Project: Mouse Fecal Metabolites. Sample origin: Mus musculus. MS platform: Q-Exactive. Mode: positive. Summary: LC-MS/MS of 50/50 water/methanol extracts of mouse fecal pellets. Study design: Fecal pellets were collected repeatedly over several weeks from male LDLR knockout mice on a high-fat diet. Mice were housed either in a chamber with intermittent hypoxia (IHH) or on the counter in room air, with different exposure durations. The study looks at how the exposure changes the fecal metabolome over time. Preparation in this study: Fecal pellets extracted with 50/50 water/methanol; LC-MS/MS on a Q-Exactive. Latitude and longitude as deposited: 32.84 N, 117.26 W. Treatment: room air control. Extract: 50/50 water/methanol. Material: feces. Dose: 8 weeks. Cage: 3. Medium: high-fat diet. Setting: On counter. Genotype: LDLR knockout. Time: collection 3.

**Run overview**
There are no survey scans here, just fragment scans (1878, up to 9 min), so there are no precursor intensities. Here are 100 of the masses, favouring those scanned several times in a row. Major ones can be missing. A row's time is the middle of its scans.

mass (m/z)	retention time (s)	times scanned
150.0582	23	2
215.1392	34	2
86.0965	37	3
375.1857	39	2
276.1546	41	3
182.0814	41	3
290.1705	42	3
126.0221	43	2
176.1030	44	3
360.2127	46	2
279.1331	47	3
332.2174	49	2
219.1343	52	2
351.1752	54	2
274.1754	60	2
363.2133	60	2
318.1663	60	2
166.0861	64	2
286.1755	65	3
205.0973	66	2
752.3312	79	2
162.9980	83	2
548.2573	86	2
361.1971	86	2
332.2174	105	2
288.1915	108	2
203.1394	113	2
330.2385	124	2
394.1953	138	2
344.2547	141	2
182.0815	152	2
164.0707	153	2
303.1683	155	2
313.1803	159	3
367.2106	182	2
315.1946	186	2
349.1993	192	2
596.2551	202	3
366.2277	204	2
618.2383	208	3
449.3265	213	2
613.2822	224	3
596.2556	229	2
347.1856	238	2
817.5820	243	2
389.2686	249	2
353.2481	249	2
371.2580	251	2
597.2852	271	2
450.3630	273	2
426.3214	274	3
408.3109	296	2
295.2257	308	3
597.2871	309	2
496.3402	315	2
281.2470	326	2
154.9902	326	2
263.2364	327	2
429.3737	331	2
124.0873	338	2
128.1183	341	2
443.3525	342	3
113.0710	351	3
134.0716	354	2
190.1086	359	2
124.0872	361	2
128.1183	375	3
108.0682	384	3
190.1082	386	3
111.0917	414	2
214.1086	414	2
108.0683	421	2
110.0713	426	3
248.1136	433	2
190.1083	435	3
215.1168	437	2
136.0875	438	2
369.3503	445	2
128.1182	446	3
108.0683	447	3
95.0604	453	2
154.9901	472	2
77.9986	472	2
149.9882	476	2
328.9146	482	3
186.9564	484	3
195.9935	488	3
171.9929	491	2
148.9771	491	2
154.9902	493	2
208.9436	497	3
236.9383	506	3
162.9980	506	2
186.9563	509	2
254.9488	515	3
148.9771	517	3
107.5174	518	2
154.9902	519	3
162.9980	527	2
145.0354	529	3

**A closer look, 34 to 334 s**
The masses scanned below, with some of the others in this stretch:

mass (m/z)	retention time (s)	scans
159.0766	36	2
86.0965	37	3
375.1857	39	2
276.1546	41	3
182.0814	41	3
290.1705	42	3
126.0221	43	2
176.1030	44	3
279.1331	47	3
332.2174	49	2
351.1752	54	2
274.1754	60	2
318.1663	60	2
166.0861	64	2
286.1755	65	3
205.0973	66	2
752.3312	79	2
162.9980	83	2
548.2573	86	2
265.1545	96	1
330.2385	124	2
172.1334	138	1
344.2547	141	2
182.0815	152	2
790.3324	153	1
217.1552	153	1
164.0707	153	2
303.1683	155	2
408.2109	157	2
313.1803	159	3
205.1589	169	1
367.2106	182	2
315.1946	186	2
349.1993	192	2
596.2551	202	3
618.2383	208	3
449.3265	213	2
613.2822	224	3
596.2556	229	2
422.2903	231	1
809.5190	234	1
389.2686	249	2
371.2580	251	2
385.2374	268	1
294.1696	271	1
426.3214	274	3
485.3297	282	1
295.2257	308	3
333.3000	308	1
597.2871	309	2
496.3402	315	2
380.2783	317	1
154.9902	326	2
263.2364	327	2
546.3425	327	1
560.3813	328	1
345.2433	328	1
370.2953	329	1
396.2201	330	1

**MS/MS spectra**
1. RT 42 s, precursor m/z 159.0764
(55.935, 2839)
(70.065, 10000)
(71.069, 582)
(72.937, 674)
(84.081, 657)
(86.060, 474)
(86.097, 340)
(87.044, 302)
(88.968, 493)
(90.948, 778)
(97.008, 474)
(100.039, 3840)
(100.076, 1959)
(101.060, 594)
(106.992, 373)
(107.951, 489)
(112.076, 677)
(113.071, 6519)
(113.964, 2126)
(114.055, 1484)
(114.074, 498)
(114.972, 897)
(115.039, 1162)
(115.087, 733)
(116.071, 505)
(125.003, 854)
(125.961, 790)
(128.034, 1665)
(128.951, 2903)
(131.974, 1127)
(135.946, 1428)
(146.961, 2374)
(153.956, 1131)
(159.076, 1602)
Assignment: Ion formula C6H11N2O3+; adduct and structure open. May be an in-source fragment. Estimated probability 0.99.

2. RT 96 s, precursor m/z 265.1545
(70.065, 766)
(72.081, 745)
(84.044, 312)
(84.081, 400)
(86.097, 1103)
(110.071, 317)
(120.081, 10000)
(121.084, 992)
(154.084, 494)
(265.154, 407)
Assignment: C14H20N2O3, seen as [M+H]+. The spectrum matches Phenylalanylvaline, CC(C)C(NC(=O)C(N)Cc1ccccc1)C(=O)O (MSI level 2). Belongs to Carboxylic acids and derivatives.

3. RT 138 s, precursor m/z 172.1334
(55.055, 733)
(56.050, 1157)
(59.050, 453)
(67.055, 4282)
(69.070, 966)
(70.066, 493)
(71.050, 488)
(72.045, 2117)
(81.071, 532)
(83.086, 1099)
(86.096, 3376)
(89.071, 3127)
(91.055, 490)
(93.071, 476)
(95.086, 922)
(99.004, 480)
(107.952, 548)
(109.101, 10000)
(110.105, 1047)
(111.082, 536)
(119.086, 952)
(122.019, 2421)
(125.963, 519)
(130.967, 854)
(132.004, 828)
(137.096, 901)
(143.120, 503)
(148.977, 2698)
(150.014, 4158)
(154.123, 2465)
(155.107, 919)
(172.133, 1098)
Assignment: Ion formula C9H18NO2+; adduct and structure open. Estimated probability 1.00.

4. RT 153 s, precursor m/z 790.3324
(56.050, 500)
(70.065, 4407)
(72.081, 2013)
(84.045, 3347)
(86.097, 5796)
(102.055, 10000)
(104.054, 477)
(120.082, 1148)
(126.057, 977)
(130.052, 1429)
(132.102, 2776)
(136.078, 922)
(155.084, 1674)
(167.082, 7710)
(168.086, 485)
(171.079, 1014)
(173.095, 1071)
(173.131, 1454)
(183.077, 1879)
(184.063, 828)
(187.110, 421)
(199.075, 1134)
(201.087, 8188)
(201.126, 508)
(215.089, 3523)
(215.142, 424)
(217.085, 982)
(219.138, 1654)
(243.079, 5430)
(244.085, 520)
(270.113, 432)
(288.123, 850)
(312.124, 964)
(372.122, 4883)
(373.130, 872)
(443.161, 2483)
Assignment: Ion C32H52N7O14S+, likely [M+H]+ of C32H51N7O14S; structure open. Estimated probability 0.93. Likely class: Polypeptides.

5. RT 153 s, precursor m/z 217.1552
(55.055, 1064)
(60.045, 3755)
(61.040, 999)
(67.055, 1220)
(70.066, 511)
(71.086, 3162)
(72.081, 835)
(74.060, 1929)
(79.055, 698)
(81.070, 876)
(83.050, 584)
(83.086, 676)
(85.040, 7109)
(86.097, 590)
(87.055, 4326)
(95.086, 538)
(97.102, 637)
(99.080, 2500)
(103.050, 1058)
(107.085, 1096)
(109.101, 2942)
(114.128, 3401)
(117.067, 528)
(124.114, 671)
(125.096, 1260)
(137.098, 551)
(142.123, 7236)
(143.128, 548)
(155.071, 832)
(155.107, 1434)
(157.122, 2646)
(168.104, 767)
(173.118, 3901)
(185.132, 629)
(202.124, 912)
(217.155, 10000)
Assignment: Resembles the [M+NH4]+ spectrum of prima-1 (O=C1C2CCN(CC2)C1(CO)CO, m/z 203.1390); the precursor differs by +CH2. Ion C10H21N2O3+, neutral C10H17NO3. Treat the relationship as a lead only.

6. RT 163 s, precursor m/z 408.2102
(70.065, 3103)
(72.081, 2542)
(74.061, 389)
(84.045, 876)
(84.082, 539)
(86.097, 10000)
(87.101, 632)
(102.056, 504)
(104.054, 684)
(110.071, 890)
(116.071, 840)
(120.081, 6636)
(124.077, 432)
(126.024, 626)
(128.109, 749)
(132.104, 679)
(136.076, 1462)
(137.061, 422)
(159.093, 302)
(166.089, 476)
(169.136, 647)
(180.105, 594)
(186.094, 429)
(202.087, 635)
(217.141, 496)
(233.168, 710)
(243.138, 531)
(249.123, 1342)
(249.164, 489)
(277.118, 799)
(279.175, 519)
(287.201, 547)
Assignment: Ion C20H30N3O6+, likely [M+H]+ of C20H29N3O6; structure open. Estimated probability 0.98.

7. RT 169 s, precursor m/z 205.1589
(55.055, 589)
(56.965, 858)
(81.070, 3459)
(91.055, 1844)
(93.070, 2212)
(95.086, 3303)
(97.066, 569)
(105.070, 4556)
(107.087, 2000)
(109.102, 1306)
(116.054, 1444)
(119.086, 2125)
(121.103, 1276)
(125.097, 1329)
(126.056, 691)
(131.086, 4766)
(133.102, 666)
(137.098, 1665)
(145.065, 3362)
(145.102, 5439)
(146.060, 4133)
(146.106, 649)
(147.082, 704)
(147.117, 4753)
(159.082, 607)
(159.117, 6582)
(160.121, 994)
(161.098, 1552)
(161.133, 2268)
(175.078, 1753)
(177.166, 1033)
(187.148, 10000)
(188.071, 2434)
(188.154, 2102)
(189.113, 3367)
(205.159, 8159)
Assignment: Ion formula C14H21O+; adduct and structure open. Estimated probability 1.00.

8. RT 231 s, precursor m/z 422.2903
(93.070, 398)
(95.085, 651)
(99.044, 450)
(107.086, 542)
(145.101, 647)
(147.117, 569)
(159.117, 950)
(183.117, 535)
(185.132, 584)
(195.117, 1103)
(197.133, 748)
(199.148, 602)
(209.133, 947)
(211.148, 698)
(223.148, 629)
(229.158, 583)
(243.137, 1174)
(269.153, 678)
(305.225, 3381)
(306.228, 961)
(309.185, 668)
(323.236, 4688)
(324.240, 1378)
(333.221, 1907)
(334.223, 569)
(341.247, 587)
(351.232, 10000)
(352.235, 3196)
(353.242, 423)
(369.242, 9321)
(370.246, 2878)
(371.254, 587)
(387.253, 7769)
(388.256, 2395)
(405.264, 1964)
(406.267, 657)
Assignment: Tentatively 3a-7,12-diketo-cholanic-acid, CC(CCC(=O)O)C1CCC2C3C(=O)CC4CC(O)CCC4(C)C3CC(=O)C12C or a related isomer (C24H36O5, [M+NH4]+). Estimated probability 0.65.
Candidates for C24H36O5 [M+NH4]+, with the chance of each: 3a-7,12-diketo-cholanic-acid, CC(CCC(=O)O)C1CCC2C3C(=O)CC4CC(O)CCC4(C)C3CC(=O)C12C 0.34; 3alpha-Hydroxy-1,7-dioxo-5beta-cholan-24-oic Acid, CC(CCC(=O)O)C1CCC2C3C(=O)CC4CC(O)CC(=O)C4(C)C3CCC12C 0.05; CC(CCC(=O)O)C1CCC2C3CC(=O)C4CC(=O)CCC4(C)C3CC(O)C12C 0.03; something else 0.58

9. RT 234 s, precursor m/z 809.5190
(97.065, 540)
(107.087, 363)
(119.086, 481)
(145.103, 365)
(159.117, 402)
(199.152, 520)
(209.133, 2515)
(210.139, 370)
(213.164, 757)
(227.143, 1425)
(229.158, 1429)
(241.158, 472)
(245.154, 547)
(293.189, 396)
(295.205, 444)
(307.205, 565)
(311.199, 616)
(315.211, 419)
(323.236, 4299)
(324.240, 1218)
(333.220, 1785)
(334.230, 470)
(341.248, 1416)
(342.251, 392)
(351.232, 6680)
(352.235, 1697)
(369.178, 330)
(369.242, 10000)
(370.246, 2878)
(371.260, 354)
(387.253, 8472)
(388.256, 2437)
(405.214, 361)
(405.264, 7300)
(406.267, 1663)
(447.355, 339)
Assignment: Elutes with scan 8, and together they fit one molecule, C24H36O5, as [M+NH4]+ there and [2M+H]+ here. That would make the ion C48H73O10+.

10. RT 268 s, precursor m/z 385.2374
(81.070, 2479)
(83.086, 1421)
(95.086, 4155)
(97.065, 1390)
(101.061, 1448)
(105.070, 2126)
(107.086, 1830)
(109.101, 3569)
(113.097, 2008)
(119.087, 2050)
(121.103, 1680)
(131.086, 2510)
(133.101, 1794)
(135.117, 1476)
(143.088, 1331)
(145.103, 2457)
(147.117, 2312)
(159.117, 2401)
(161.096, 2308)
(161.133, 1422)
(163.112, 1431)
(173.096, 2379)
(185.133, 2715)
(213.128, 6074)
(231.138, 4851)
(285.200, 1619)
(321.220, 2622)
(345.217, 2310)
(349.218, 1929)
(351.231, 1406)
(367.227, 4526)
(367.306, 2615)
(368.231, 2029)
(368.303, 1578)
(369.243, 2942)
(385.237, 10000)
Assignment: Ion formula C24H33O4+; adduct and structure open. Estimated probability 1.00.

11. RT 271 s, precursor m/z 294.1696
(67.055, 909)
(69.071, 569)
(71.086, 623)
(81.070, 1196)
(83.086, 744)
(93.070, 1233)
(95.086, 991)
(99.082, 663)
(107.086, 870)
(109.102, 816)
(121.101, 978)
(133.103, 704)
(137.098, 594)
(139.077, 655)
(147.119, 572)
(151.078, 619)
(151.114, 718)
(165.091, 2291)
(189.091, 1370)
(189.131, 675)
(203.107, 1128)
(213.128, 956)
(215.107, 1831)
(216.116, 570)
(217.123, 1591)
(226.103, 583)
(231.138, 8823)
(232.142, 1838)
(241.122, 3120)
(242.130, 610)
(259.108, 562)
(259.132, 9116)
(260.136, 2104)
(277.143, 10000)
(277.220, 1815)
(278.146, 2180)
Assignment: Ion C16H24NO4+, likely [M+NH4]+ of C16H20O4; structure open. Estimated probability 0.97.
Candidates for C16H20O4 [M+NH4]+, with the chance of each: CC1=C(C)C(=O)C(CCC2(C)CCC(=O)O2)=C(C)C1=O 0.26; something else 0.74

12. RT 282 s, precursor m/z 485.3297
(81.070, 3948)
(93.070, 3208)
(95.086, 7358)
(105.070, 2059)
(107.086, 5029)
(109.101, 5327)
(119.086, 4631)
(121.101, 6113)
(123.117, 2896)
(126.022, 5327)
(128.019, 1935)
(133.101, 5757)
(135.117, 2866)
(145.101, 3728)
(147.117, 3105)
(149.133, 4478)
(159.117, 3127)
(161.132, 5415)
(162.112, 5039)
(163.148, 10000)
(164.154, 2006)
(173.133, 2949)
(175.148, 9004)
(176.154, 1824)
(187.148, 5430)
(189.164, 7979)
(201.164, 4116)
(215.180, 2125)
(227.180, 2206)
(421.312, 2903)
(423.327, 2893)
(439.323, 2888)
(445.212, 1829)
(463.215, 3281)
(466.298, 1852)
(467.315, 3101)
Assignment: Ion formula C30H45O5+; adduct and structure open. Estimated probability 1.00. Likely class: Prenol lipids.

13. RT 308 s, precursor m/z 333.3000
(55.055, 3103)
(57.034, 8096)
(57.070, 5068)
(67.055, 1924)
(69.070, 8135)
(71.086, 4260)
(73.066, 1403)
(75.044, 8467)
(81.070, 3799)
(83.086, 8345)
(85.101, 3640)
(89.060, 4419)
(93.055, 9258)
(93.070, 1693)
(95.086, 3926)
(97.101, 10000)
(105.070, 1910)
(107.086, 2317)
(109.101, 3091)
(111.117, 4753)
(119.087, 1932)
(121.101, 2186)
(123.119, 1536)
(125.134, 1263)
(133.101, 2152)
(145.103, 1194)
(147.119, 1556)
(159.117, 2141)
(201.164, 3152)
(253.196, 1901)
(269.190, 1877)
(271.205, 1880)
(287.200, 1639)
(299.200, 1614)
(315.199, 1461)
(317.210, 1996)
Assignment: Ion C19H41O4+, likely [M+H]+ of C19H40O4; structure open. Estimated probability 0.98.
Candidates for C19H40O4 [M+H]+, with the chance of each: 1-O-(1-hydroxyhexadecyl)-glycerol, CCCCCCCCCCCCCCCC(O)OCC(O)CO 0.07; 1-O-(2R-hydroxy-hexadecyl)-glycerol, CCCCCCCCCCCCCCC(O)COCC(O)CO 0.04; something else 0.89

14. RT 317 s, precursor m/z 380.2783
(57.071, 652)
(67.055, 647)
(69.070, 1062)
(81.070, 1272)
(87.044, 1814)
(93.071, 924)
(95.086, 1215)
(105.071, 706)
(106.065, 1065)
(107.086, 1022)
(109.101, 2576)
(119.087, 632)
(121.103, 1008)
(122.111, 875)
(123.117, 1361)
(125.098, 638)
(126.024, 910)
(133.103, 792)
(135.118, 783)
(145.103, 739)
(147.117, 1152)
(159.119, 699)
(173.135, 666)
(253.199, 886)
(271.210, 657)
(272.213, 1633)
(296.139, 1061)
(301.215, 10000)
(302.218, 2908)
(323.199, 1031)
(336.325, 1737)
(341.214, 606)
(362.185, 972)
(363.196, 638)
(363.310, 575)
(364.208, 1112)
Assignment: Ion formula C22H38NO4+; adduct and structure open. Estimated probability 0.98.

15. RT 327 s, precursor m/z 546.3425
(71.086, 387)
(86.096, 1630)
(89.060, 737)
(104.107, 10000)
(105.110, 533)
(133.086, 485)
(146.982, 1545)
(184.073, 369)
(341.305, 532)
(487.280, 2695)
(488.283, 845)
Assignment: Ion formula probably C31H48NO7+. This spectrum alone may not be enough to confirm it. Estimated probability 0.58.

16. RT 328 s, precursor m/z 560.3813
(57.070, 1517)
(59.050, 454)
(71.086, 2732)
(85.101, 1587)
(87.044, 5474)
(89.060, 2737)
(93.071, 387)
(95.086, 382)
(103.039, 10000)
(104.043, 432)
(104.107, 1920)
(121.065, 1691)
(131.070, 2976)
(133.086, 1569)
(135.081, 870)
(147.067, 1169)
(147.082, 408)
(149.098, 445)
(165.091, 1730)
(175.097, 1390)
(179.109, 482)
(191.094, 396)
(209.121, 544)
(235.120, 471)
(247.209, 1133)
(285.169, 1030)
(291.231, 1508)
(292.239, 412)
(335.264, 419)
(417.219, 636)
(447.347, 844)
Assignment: Tentatively CCCCCCCCCc1ccc(OCCOCCOCCOCCOCCOCCOCC(=O)O)cc1 or a related isomer (C29H50O9, [M+NH4]+). Estimated probability 0.52.
Candidates for C29H50O9 [M+NH4]+, with the chance of each: CCCCCCCCCc1ccc(OCCOCCOCCOCCOCCOCCOCC(=O)O)cc1 0.36; CCC(C)CCC(CC)c1ccc(OCCOCCOCCOCCOCCOCCOCC(=O)O)cc1 0.08; something else 0.56

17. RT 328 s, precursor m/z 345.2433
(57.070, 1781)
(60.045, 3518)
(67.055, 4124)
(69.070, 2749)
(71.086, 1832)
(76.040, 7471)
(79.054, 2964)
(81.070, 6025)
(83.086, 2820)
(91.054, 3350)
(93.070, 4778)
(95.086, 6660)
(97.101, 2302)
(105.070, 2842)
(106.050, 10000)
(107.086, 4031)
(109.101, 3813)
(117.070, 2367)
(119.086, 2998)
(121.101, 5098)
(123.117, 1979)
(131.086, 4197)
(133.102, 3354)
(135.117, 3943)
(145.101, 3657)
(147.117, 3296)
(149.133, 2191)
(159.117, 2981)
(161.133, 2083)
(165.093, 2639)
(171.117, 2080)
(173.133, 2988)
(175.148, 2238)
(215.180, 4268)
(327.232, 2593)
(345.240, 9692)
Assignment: Ion formula probably C22H33O3+. Estimated probability 0.78.

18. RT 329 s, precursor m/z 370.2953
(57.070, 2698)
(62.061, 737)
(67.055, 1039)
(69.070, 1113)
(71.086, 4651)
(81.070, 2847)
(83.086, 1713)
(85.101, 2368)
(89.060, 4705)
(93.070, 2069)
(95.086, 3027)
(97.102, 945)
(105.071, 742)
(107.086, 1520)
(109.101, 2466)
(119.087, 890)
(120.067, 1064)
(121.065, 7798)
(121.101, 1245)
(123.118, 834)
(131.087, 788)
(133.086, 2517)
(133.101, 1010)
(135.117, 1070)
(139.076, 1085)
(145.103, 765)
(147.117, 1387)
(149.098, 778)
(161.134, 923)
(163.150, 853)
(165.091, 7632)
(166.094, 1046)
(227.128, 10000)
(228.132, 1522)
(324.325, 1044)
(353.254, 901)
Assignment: Ion formula C21H40NO4+; adduct and structure open. Estimated probability 1.00. Likely class: Phenol ethers.

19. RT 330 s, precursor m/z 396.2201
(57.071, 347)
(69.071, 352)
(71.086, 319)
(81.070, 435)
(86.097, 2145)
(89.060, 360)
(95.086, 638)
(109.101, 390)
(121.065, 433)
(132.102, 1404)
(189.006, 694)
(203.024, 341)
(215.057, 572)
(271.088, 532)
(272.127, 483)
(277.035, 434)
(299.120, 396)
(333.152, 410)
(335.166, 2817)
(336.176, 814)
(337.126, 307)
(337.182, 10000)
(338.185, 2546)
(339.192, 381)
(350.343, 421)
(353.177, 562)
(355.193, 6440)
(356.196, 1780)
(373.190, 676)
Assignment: Ranked ion formulas (unconfirmed): C21H34NO4S+ 0.35. By mass alone: 95.086 C7H11+, 86.097 C5H12N+.

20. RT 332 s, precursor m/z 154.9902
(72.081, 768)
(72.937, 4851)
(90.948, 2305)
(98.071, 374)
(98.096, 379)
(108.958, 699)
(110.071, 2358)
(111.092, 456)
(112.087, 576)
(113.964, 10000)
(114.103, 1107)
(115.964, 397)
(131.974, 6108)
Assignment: Reads as iron adduct ion (FeC4H7N2O+). Estimated probability 0.95.

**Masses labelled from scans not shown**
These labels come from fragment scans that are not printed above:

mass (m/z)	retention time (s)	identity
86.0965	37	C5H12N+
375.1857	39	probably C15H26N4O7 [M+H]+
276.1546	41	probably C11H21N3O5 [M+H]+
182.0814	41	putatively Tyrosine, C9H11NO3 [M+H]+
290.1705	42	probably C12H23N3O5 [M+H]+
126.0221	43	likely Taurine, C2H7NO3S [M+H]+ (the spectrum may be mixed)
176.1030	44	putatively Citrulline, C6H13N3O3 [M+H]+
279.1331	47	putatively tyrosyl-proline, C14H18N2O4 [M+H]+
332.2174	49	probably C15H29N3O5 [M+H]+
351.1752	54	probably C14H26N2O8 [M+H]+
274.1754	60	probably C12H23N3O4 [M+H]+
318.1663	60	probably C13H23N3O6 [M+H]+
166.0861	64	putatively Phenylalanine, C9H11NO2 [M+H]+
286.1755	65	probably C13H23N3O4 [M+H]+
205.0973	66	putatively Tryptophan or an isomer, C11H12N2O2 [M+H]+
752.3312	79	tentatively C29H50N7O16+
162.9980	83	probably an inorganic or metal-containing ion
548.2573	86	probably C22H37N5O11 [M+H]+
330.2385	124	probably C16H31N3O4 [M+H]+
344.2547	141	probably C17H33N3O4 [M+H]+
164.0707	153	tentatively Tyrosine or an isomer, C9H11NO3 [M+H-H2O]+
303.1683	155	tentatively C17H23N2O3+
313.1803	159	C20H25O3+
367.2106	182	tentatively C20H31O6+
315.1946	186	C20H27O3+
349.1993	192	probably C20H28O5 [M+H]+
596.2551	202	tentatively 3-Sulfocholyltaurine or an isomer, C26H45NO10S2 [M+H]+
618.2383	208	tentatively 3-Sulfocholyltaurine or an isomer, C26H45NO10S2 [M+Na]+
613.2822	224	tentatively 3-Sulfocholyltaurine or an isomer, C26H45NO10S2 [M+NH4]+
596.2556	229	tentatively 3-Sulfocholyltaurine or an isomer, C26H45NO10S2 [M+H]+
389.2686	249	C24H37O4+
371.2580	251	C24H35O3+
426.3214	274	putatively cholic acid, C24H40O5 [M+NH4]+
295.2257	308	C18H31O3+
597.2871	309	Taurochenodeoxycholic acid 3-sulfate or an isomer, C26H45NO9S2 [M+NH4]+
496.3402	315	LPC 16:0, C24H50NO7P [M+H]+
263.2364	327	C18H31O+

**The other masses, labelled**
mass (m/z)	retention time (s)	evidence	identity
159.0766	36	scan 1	C6H11N2O3+
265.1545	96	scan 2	putatively Phenylalanylvaline, C14H20N2O3 [M+H]+
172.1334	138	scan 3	C9H18NO2+
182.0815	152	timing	probably [M+H]+ of the molecule that gives 164.0707 (tentatively Tyrosine or an isomer)
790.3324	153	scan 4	probably C32H51N7O14S [M+H]+
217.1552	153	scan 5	probably C10H17NO3 [M+NH4]+
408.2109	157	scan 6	probably C20H29N3O6 [M+H]+
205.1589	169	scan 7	C14H21O+
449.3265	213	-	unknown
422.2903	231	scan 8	tentatively 3a-7,12-diketo-cholanic-acid or an isomer, C24H36O5 [M+NH4]+
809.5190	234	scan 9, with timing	probably [2M+H]+ of the molecule that gives 422.2903 (tentatively 3a-7,12-diketo-cholanic-acid or an isomer)
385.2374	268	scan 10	C24H33O4+
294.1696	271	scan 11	probably C16H20O4 [M+NH4]+
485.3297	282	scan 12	C30H45O5+
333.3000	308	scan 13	probably C19H40O4 [M+H]+
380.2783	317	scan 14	C22H38NO4+
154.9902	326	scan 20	probably an iron adduct ion
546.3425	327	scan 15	tentatively C31H48NO7+
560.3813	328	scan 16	tentatively CCCCCCCCCc1ccc(OCCOCCOCCOCCOCCOCCOCC(=O)O)cc1 or an isomer, C29H50O9 [M+NH4]+, usually a lab contaminant
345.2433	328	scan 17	tentatively C22H33O3+
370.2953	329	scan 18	C21H40NO4+
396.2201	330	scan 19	unknown

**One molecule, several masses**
- At 153 s, 2 masses probably come from one molecule, tentatively Tyrosine or an isomer (C9H11NO3): 164.0707 [M+H-H2O]+ and 182.0815 [M+H]+.
- At 231 s, 2 masses probably come from one molecule, tentatively 3a-7,12-diketo-cholanic-acid or an isomer (C24H36O5): 422.2903 [M+NH4]+ and 809.5190 [2M+H]+.